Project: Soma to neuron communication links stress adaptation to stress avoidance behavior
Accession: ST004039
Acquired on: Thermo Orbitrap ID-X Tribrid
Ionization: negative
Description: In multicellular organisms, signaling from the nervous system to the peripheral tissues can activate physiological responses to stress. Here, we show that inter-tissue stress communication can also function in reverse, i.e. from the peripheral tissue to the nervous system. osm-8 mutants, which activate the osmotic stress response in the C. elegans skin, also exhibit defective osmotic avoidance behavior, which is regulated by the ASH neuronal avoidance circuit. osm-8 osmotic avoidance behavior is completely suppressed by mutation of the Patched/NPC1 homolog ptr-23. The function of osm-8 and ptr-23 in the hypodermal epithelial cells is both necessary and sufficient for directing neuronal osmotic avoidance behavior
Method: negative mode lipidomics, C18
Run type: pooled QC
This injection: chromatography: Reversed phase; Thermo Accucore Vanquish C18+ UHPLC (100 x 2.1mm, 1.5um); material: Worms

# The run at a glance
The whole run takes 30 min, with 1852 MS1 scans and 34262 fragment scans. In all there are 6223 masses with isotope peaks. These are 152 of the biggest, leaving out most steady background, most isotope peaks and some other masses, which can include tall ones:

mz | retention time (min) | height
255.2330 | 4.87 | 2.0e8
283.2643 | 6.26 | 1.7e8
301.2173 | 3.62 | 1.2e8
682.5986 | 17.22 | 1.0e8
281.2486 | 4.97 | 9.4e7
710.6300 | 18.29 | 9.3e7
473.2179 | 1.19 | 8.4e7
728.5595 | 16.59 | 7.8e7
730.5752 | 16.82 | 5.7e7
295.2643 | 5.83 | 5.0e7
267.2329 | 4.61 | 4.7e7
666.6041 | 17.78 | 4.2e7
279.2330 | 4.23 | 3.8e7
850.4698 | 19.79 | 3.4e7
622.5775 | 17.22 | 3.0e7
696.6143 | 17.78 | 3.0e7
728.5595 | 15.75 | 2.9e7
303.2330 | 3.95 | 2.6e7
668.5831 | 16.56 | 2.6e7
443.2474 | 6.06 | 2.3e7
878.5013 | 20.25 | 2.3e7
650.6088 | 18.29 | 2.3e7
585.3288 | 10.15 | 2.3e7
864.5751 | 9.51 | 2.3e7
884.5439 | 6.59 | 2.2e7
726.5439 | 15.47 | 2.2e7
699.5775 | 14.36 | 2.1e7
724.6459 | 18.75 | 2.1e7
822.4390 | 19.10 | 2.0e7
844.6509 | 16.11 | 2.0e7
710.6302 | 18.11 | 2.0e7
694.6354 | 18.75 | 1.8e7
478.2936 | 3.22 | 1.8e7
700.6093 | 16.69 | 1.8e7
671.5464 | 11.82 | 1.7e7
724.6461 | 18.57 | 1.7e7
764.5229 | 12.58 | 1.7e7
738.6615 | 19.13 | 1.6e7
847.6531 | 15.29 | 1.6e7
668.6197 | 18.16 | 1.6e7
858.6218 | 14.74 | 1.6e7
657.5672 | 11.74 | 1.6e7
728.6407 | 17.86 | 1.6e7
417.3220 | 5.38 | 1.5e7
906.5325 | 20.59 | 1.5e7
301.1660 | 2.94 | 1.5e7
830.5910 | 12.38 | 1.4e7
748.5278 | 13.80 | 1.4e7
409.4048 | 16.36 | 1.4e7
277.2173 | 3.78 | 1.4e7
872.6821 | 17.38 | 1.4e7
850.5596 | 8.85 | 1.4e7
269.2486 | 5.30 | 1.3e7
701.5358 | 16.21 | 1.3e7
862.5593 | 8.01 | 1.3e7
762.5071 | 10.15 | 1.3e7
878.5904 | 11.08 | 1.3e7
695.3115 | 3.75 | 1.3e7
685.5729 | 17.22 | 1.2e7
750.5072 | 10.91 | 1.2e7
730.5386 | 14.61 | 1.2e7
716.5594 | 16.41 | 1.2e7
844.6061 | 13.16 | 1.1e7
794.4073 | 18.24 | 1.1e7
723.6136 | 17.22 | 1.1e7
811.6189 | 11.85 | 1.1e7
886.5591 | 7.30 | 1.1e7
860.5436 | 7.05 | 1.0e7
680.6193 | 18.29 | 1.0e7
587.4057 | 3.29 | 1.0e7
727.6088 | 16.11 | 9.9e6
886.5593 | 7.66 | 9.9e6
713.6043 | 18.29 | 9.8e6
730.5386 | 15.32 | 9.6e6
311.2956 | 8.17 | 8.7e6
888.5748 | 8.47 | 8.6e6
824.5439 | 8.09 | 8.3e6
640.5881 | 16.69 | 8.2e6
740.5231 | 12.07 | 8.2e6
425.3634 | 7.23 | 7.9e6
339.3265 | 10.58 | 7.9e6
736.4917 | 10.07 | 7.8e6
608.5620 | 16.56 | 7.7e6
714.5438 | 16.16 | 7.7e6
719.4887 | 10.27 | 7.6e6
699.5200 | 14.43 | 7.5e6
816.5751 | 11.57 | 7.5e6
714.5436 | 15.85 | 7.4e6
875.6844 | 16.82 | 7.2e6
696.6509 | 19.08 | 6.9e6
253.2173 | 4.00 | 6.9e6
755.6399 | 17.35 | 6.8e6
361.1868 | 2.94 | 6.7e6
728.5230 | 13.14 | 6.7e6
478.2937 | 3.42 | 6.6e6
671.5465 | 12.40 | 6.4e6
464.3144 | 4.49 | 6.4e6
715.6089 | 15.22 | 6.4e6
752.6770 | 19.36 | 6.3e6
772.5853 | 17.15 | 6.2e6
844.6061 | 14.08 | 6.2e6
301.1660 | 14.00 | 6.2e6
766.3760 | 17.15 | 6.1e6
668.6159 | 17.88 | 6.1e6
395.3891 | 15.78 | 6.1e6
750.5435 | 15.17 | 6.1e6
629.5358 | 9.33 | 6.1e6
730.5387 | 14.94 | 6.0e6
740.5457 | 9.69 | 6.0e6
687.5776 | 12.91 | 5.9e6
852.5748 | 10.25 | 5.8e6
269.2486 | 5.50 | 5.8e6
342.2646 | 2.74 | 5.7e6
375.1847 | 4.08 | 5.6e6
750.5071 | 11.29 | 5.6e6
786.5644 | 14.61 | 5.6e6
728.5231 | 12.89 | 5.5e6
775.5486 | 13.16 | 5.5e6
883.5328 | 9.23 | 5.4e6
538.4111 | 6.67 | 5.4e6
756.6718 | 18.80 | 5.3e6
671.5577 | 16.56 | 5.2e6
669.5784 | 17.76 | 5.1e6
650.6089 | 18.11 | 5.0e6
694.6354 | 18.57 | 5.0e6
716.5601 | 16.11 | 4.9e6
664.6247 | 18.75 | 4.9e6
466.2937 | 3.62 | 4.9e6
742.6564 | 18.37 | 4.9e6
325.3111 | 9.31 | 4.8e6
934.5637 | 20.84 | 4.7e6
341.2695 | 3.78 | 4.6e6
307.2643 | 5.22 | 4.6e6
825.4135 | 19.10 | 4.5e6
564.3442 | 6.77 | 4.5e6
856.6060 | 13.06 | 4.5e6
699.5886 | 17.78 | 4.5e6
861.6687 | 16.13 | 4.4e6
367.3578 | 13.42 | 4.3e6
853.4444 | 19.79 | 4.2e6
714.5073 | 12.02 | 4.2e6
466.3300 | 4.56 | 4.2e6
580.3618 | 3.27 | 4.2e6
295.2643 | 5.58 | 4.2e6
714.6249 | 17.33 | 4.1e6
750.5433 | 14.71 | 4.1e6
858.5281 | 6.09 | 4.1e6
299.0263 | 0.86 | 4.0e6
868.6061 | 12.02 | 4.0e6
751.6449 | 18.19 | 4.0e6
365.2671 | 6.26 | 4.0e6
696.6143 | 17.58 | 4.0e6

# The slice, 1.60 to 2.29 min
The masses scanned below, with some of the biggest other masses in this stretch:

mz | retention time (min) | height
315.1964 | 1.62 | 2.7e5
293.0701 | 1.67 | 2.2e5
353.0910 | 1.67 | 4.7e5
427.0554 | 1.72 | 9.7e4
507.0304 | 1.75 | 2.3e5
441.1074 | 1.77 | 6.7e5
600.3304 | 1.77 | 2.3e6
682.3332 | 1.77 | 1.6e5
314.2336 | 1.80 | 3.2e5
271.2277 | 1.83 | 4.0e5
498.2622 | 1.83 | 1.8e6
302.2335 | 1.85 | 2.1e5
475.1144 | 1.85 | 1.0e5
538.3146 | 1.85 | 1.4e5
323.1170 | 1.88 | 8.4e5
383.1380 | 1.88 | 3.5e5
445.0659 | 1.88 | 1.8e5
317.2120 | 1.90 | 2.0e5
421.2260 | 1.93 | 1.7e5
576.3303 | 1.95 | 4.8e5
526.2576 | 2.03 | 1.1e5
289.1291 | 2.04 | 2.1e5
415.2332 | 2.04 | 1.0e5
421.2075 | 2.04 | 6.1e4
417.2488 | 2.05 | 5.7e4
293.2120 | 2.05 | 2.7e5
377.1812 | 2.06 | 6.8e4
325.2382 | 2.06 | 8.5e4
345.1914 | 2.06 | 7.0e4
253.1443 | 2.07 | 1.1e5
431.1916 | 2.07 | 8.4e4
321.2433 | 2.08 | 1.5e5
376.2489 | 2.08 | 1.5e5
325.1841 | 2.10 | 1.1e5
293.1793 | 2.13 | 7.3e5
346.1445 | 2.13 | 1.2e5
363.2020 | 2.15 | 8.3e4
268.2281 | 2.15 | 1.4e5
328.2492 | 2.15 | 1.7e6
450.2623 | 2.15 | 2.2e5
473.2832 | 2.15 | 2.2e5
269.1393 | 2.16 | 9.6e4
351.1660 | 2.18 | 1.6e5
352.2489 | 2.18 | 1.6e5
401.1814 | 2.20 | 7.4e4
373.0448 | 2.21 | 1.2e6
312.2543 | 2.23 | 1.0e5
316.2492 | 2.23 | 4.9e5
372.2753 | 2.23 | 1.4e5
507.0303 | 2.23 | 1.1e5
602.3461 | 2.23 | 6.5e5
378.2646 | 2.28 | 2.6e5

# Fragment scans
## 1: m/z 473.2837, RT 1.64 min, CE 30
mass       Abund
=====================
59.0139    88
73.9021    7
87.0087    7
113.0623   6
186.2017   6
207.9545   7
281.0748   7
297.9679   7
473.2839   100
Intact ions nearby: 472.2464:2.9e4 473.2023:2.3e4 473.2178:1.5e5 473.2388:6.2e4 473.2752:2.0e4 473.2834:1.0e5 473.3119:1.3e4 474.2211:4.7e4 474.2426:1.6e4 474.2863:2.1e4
No confident formula. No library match. The spectrum may be mixed.

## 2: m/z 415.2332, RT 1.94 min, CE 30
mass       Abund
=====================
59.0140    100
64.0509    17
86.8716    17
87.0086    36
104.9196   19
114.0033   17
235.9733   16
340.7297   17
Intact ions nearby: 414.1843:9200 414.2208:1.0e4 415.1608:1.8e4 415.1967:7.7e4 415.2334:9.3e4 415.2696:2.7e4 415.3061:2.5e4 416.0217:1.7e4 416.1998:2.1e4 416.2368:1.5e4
Ion formula probably C21H35O8-. The spectrum may be mixed.
Assigned peaks: 59.0140 C2H3O2- | 87.0086 C3H3O3-

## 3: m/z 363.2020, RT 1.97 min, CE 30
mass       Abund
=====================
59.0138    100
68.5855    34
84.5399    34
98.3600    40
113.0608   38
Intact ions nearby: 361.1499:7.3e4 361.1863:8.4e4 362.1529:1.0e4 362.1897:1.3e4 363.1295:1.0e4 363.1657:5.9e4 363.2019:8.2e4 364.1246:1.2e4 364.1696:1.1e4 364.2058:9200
Composition C17H31O8-; not identified further.
Assigned peaks: 59.0138 C2H3O2- | 113.0608 C6H9O2-

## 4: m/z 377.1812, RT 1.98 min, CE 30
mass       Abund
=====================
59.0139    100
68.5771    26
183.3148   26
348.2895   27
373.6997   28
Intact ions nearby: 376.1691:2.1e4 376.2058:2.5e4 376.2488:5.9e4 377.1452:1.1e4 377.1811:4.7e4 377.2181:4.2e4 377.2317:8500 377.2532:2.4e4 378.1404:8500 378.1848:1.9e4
Ion formula probably C17H29O9-. Some main peaks are unassigned, so the spectrum may be mixed. The spectrum may be mixed.

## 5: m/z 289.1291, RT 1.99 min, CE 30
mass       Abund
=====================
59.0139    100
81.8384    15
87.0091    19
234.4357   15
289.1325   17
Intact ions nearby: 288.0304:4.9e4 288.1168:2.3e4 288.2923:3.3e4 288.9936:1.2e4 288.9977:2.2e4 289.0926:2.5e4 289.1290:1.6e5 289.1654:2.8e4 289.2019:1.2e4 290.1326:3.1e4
Ion formula probably C13H21O7-.
Assigned peaks: 59.0139 C2H3O2- | 87.0091 C3H3O3- | 289.1325 C13H21O7- (precursor)

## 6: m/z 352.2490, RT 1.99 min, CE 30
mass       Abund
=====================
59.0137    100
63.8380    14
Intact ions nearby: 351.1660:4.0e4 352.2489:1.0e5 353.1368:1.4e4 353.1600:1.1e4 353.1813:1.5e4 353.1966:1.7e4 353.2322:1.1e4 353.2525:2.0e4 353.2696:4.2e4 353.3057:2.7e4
Composition C20H34NO4-; not identified further. This scan alone may not settle the call.
Assigned peaks: 59.0137 C2H3O2-

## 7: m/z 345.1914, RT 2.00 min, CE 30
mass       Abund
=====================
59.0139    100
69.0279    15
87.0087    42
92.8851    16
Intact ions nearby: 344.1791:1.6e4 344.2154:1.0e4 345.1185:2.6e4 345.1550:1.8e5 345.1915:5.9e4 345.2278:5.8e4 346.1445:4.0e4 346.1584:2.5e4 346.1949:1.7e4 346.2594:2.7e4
Ion formula probably C17H29O7-. The spectrum may be mixed.
Assigned peaks: 59.0139 C2H3O2- | 87.0087 C3H3O3-

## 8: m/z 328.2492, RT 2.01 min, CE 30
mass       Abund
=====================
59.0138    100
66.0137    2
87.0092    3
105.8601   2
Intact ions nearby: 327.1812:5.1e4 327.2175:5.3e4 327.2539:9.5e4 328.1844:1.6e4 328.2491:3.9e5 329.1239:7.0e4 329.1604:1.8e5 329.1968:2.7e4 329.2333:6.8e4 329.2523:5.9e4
Ion formula probably C18H34NO4-. This scan alone may not settle the call.
Assigned peaks: 59.0138 C2H3O2-

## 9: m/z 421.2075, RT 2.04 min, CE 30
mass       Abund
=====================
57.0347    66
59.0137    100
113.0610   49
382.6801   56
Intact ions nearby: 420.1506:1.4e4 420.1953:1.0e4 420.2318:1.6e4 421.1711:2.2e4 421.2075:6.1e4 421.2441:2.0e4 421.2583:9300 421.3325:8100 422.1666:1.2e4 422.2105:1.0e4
Composition C19H33O10-; not identified further.
Assigned peaks: 57.0347 C3H5O- | 59.0137 C2H3O2- | 113.0610 C6H9O2-

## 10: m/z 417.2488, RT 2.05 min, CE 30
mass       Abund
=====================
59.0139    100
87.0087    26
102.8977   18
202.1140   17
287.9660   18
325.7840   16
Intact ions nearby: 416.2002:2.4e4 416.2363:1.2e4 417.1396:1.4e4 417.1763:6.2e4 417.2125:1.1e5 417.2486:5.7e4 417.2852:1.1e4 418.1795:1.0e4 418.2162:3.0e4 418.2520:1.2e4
Composition C21H37O8-; not identified further. This scan alone may not settle the call. The spectrum may be mixed.
Assigned peaks: 59.0139 C2H3O2- | 87.0087 C3H3O3-

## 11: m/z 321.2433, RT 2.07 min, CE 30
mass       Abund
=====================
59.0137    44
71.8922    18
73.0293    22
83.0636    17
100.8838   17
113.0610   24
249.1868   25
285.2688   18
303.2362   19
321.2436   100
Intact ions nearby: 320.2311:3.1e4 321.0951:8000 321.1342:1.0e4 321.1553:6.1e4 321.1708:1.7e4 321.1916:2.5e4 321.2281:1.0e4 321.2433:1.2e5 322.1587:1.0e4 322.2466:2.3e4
Composition C20H33O3-; not identified further.
Assigned peaks: 59.0137 C2H3O2- | 73.0293 C3H5O2- | 113.0610 C6H9O2- | 249.1868 C16H25O2- (loss of C4H8O) | 321.2436 C20H33O3- (precursor)

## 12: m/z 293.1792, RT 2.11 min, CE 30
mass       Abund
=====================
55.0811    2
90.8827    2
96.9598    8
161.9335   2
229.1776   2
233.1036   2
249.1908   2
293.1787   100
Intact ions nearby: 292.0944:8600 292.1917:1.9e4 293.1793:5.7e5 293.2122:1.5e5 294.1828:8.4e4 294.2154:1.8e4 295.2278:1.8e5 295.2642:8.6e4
Ion formula probably C14H29O4S-.

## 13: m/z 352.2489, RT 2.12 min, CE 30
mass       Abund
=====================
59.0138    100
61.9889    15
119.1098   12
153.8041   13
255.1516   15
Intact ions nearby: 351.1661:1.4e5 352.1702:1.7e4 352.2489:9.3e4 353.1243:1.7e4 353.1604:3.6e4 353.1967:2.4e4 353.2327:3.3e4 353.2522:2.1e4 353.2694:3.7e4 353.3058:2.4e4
Composition C20H34NO4-; not identified further.
Assigned peaks: 59.0138 C2H3O2-

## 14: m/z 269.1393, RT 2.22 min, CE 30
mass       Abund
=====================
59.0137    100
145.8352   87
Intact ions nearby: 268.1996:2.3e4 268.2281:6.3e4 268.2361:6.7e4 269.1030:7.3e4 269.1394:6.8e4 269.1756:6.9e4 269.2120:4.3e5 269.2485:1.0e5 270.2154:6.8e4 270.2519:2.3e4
Ion formula probably C14H21O5-. This scan alone may not settle the call. The spectrum may be mixed.
Assigned peaks: 59.0137 C2H3O2-

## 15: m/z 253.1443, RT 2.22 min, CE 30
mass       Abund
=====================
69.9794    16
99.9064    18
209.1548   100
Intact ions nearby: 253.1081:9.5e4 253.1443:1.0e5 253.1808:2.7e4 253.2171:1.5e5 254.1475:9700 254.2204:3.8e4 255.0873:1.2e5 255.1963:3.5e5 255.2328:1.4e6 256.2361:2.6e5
Likely formula C14H22O4 ([M-H]-, ion C14H21O4-). The spectrum may be mixed.
Assigned peaks: 209.1548 C13H21O2- (loss of CO2)
Structure candidates for C14H22O4 [M-H]-, most likely first: C=C1C(=O)OC(CCCCCCCC)C1C(=O)O: 0.26 | 4-methyl-2-octyl-5-oxo-2H-furan-3-carboxylic acid, CCCCCCCCC1OC(=O)C(C)=C1C(=O)O: 0.03 | other: 0.71

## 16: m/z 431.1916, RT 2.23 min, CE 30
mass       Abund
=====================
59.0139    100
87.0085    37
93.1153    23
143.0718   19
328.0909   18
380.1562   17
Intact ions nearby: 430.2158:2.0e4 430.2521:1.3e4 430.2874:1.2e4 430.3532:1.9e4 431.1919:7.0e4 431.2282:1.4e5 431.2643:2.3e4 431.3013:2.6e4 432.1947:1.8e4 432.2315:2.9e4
Ion formula probably C20H31O10-. The spectrum may be mixed.
Assigned peaks: 59.0139 C2H3O2- | 87.0085 C3H3O3- | 143.0718 C7H11O3-

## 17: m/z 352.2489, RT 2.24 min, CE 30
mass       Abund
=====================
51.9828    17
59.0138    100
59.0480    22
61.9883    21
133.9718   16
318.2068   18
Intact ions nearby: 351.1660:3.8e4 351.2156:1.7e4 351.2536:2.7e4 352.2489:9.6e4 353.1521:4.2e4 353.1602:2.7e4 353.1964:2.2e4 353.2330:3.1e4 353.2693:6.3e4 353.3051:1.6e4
Ion formula probably C20H34NO4-.
Assigned peaks: 59.0138 C2H3O2- | 318.2068 C19H28NO3-

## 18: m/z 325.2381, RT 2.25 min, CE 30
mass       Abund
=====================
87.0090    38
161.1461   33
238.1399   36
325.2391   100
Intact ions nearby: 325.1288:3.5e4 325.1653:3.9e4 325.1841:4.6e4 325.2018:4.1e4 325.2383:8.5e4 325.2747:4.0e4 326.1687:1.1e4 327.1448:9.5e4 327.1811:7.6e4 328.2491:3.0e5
Ion formula probably C19H33O4-. The spectrum may be mixed.

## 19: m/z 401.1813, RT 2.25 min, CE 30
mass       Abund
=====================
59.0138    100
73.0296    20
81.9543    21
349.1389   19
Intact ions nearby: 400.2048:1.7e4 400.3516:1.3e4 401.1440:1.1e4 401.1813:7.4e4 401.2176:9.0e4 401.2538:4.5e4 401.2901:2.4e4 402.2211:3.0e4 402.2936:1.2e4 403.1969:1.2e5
Ion formula probably C19H29O9-. The spectrum may be mixed.
Assigned peaks: 59.0138 C2H3O2- | 73.0296 C3H5O2-

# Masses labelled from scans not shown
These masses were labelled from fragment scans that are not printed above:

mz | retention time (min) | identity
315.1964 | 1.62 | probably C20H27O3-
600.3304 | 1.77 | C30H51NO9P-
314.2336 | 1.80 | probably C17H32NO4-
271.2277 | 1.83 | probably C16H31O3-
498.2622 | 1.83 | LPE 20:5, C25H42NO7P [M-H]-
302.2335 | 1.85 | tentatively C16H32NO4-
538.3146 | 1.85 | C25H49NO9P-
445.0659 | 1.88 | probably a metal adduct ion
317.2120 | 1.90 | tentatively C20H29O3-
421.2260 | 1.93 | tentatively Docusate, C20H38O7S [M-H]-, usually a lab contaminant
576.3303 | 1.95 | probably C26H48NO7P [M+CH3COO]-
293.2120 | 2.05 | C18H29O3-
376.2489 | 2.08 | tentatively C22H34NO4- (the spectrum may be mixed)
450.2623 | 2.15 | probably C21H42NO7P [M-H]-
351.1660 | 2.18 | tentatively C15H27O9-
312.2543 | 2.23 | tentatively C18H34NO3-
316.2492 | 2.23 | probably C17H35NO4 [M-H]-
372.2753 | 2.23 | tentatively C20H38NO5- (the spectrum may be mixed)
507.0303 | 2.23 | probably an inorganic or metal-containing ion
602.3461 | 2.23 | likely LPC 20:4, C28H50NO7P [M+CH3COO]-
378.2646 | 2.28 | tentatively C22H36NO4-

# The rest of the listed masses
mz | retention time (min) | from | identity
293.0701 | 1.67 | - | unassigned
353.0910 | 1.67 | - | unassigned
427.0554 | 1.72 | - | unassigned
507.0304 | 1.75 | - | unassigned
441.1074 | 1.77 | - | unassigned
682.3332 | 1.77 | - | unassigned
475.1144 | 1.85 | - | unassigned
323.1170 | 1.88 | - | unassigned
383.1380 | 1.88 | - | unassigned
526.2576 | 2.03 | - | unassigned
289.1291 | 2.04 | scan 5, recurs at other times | tentatively C13H21O7- (perhaps background, or a peak's tail)
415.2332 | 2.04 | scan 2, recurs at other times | tentatively C21H35O8- (the spectrum may be mixed) (perhaps background, or a peak's tail)
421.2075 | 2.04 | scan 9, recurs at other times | C19H33O10- (perhaps background, or a peak's tail)
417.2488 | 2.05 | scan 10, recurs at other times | probably C21H37O8- (the spectrum may be mixed) (perhaps background, or a peak's tail)
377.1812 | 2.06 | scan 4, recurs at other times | tentatively C17H29O9- (the spectrum may be mixed) (perhaps background, or a peak's tail)
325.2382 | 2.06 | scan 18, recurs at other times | tentatively C19H33O4- (the spectrum may be mixed) (perhaps background, or a peak's tail)
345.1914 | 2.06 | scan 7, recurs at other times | tentatively C17H29O7- (the spectrum may be mixed) (perhaps background, or a peak's tail)
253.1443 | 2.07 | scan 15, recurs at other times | probably C14H22O4 [M-H]- (the spectrum may be mixed) (perhaps background, or a peak's tail)
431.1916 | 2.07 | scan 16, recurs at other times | tentatively C20H31O10- (the spectrum may be mixed) (perhaps background, or a peak's tail)
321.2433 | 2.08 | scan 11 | C20H33O3-
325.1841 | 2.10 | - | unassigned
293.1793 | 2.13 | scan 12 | tentatively C14H29O4S-
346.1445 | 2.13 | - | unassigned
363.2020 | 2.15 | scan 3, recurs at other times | C17H31O8- (perhaps background, or a peak's tail)
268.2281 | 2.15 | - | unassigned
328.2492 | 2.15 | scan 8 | tentatively C18H34NO4-
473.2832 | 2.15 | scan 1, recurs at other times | unassigned (perhaps background, or a peak's tail)
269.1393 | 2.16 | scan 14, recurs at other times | tentatively C14H21O5- (the spectrum may be mixed) (perhaps background, or a peak's tail)
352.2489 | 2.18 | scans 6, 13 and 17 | probably C20H34NO4-
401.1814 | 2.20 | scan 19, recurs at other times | tentatively C19H29O9- (the spectrum may be mixed) (perhaps background, or a peak's tail)
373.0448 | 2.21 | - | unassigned